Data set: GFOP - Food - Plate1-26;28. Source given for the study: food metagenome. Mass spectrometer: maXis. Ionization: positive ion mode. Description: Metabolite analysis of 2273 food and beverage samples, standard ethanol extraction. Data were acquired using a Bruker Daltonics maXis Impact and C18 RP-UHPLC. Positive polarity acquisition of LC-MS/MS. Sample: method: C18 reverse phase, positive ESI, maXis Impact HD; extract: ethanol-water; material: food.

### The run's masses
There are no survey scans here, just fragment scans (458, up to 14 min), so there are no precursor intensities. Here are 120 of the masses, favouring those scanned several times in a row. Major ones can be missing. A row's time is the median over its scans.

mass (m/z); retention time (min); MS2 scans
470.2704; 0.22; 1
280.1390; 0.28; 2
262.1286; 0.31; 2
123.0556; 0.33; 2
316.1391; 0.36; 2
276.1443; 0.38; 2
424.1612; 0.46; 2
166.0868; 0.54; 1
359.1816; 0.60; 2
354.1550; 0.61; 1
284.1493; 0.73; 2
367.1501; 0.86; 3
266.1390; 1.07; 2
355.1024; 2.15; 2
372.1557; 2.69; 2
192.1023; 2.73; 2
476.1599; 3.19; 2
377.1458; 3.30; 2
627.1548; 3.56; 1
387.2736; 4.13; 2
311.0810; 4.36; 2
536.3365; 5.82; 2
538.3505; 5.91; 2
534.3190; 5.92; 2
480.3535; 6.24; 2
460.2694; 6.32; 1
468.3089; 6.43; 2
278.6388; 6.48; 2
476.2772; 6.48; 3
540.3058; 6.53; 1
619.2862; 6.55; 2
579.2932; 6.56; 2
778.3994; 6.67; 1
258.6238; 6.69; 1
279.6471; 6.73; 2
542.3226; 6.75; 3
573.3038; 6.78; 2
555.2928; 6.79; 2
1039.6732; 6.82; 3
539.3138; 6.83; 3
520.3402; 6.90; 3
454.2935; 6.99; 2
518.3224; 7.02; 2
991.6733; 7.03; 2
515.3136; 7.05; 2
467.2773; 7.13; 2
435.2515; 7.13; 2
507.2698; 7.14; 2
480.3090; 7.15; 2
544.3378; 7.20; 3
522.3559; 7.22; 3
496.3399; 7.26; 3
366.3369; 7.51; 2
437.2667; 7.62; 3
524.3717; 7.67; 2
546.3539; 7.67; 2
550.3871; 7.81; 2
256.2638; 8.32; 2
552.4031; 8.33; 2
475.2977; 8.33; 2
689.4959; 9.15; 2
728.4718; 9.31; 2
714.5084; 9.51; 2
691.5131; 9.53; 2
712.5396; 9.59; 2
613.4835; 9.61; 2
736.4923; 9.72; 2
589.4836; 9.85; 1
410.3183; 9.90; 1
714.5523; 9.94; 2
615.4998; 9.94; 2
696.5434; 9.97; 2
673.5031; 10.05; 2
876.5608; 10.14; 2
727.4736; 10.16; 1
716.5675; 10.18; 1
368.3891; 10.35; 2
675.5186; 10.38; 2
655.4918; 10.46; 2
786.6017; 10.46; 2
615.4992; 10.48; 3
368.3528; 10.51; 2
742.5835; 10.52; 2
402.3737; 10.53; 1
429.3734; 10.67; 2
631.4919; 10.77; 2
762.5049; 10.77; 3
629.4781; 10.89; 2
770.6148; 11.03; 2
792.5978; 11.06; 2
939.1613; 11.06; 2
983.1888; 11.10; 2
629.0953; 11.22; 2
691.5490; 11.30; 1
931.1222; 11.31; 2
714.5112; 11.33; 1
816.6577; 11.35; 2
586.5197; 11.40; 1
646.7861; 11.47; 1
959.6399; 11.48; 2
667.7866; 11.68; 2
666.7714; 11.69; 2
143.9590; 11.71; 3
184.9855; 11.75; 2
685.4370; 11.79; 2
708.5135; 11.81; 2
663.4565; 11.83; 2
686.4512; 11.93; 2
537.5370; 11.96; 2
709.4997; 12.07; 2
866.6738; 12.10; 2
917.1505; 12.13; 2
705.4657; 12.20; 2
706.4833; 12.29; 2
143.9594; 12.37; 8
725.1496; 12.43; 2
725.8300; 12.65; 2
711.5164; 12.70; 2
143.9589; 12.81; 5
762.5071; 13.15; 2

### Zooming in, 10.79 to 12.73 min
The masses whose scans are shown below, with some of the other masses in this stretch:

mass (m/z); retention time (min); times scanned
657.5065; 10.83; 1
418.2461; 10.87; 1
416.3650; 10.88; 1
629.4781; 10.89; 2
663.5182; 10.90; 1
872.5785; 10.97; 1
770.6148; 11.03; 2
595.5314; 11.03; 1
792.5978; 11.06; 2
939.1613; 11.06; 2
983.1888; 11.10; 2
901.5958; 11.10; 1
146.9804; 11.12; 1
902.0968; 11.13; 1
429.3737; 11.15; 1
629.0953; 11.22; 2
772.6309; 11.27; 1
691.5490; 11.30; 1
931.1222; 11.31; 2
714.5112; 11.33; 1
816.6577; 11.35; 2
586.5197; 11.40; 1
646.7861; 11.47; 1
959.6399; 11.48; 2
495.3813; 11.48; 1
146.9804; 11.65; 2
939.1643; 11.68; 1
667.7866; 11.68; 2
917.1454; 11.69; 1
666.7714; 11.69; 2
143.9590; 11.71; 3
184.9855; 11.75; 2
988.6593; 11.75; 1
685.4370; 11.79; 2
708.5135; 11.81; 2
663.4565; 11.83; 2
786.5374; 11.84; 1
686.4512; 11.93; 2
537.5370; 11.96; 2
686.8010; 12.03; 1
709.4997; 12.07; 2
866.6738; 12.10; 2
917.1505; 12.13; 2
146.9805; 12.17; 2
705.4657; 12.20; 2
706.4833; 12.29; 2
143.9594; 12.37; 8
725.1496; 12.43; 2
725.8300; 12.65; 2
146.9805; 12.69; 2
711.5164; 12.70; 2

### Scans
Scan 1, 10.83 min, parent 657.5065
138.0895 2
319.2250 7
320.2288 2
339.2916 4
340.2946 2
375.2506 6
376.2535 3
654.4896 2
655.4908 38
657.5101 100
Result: Ion formula C39H70NaO6+; adduct and structure open.

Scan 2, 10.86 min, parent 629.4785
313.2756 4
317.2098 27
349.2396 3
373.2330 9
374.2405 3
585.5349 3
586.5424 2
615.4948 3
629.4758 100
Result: Tentative composition C37H66NaO6+.
Assigned peaks:
  m/z 313.2756 C19H37O3+
  m/z 317.2098 C18H30NaO3+
  m/z 349.2396 C21H33O4+
  m/z 629.4758 C37H66NaO6+ precursor

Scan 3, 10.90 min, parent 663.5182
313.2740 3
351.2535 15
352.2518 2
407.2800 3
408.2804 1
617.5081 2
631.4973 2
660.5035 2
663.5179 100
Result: Likely formula C38H72O7 ([M+Na]+, ion C38H72NaO7+). A better scan would help confirm this.
Assigned peaks:
  m/z 313.2740 C19H37O3+
  m/z 351.2535 C21H35O4+
  m/z 663.5179 C38H72NaO7+ precursor

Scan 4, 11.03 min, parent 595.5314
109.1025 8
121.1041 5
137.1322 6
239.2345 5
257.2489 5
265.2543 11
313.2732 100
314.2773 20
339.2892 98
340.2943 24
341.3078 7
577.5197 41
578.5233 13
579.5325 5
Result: Ion formula C37H71O5+; adduct and structure open.

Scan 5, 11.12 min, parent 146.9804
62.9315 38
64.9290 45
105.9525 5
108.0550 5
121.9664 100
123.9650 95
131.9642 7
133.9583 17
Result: Reads as inorganic or metal-containing ion.

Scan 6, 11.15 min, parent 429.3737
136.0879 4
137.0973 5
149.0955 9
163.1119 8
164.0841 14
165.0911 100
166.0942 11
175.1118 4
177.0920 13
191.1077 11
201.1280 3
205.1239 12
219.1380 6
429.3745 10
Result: Likely formula C29H48O2 ([M+H]+, ion C29H49O2+). Class: Prenol lipids.
Assigned peaks:
  m/z 137.0973 C9H13O+
  m/z 149.0955 C10H13O+
  m/z 163.1119 C11H15O+
  m/z 164.0841 C10H12O2+•
  m/z 165.0911 C10H13O2+
  m/z 177.0920 C11H13O2+
  m/z 191.1077 C12H15O2+
  m/z 219.1380 C14H19O2+
  m/z 429.3745 C29H49O2+ precursor

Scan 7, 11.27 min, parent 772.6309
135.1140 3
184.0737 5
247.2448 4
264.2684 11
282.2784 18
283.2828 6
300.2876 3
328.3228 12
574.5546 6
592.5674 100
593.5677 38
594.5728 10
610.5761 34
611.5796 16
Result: Likely formula C44H85NO9 ([M+H]+, ion C44H86NO9+).
Assigned peaks:
  m/z 264.2684 C18H34N+
  m/z 328.3228 C20H42NO2+
  m/z 592.5674 C38H74NO3+
  m/z 593.5677 C42H73O+
  m/z 610.5761 C38H76NO4+

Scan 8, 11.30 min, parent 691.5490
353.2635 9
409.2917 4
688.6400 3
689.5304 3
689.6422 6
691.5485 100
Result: Tentative composition C40H76NaO7+. A better scan would help confirm this.

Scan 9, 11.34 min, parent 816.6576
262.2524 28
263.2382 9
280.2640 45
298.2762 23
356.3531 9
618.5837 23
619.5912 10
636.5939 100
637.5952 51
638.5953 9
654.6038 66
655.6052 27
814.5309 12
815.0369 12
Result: A weak lead: HexCer 40:1;O4, C46H89NO10, [M+H]+.
Assigned peaks:
  m/z 263.2382 C18H31O+
  m/z 280.2640 C18H34NO+
  m/z 356.3531 C22H46NO2+
  m/z 618.5837 C40H76NO3+
  m/z 636.5939 C40H78NO4+
  m/z 637.5952 C44H77O2+
  m/z 654.6038 C40H80NO5+

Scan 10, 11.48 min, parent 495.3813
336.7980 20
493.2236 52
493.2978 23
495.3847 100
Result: Ion formula C31H52NaO3+; adduct and structure open. Another ion of the same compound would help confirm this.

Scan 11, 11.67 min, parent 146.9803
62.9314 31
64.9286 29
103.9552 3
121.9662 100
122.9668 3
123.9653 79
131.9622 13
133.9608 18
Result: Reads as inorganic or metal-containing ion.

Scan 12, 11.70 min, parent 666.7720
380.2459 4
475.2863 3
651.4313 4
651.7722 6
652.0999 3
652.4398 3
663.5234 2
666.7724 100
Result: Reads as inorganic or metal-containing ion. A better scan would help confirm this.

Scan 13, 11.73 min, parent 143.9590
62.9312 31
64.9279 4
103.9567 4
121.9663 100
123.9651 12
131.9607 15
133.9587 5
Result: Reads as inorganic or metal-containing ion.

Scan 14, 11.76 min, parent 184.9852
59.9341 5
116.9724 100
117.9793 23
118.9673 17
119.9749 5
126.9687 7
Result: Reads as inorganic or metal-containing ion.

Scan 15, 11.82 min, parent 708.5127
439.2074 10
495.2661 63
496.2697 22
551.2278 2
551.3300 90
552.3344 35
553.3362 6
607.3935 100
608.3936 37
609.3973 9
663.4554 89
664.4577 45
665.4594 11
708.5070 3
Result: Losses from the precursor: C2H7N to 663.4554. Candidate ion formulas, none certain: C44H71NO4P+, score 0.09. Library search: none.

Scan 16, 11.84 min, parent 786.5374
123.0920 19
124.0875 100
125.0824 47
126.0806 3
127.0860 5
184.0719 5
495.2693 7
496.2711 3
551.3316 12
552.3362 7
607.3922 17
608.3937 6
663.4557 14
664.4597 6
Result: Small ions: 125.0824 C5H9N4+, 124.0875 C6H10N3+, 123.0920 C7H11N2+. No confident formula. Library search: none.

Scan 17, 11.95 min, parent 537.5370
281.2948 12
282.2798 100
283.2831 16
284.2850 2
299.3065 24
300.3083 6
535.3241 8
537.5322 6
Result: [M+H]+ of C34H68N2O2; a weak lead is N-[2-(hexadecanoylamino)ethyl]hexadecanamide, CCCCCCCCCCCCCCCC(=O)NCCNC(=O)CCCCCCCCCCCCCCC or something close to it.
Assigned peaks:
  m/z 281.2948 C18H37N2+
  m/z 282.2798 C18H36NO+
  m/z 299.3065 C18H39N2O+
  m/z 537.5322 C34H69N2O2+ precursor

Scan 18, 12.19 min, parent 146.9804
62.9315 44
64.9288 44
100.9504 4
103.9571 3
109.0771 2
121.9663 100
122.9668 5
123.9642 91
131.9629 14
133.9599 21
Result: Reads as inorganic or metal-containing ion.

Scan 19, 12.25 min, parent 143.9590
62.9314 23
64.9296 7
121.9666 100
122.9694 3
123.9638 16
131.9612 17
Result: Reads as inorganic or metal-containing ion.

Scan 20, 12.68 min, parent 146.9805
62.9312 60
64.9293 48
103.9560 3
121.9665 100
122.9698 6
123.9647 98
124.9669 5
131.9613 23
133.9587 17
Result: Reads as inorganic or metal-containing ion.

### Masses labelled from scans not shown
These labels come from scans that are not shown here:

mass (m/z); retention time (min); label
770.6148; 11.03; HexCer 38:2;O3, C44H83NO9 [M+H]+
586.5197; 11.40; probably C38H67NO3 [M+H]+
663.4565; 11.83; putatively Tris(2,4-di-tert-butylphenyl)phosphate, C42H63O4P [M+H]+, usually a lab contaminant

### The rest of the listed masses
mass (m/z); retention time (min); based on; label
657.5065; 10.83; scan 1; probably C39H70NaO6+
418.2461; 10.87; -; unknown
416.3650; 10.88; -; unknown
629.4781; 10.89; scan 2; tentatively C37H66NaO6+
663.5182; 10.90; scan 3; probably C38H72O7 [M+Na]+
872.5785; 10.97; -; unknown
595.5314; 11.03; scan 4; probably C37H71O5+
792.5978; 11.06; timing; probably [M+Na]+ of the molecule that gives 770.6148 (HexCer 38:2;O3)
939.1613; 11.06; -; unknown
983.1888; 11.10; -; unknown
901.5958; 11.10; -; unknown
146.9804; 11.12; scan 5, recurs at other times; probably an inorganic or metal-containing ion (perhaps background, or a peak's tail)
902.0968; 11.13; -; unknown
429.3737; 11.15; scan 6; probably C29H48O2 [M+H]+
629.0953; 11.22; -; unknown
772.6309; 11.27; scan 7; probably C44H85NO9 [M+H]+
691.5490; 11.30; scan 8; tentatively C40H76NaO7+
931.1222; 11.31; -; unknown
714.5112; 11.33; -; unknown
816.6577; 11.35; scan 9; tentatively HexCer 40:1;O4, C46H89NO10 [M+H]+
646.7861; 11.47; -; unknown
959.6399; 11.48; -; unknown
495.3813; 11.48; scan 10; probably C31H52NaO3+
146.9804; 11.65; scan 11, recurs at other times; probably an inorganic or metal-containing ion (perhaps background, or a peak's tail)
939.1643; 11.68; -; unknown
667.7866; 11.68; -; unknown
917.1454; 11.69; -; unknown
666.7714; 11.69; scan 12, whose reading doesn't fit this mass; unknown
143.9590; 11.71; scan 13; probably an inorganic or metal-containing ion
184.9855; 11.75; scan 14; probably an inorganic or metal-containing ion
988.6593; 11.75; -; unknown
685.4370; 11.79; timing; probably [M+Na]+ of the molecule that gives 663.4565 (putatively Tris(2,4-di-tert-butylphenyl)phosphate), usually a lab contaminant
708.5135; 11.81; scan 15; unknown
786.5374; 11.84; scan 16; unknown
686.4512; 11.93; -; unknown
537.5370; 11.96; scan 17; tentatively N-[2-(hexadecanoylamino)ethyl]hexadecanamide or an isomer, C34H68N2O2 [M+H]+, usually a lab contaminant
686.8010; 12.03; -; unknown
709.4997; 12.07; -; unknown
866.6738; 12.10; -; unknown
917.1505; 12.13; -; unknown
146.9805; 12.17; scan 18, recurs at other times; probably an inorganic or metal-containing ion (perhaps background, or a peak's tail)
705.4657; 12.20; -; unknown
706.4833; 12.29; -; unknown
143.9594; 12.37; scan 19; probably an inorganic or metal-containing ion
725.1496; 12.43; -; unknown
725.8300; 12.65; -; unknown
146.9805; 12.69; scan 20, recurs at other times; probably an inorganic or metal-containing ion (perhaps background, or a peak's tail)
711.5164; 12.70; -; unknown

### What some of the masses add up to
- At 11.03 min, 2 masses probably come from one molecule, HexCer 38:2;O3 (C44H83NO9): 770.6148 [M+H]+ and 792.5978 [M+Na]+.
- At 11.83 min, 2 masses probably come from one molecule, putatively Tris(2,4-di-tert-butylphenyl)phosphate (C42H63O4P), usually a lab contaminant: 663.4565 [M+H]+ and 685.4370 [M+Na]+.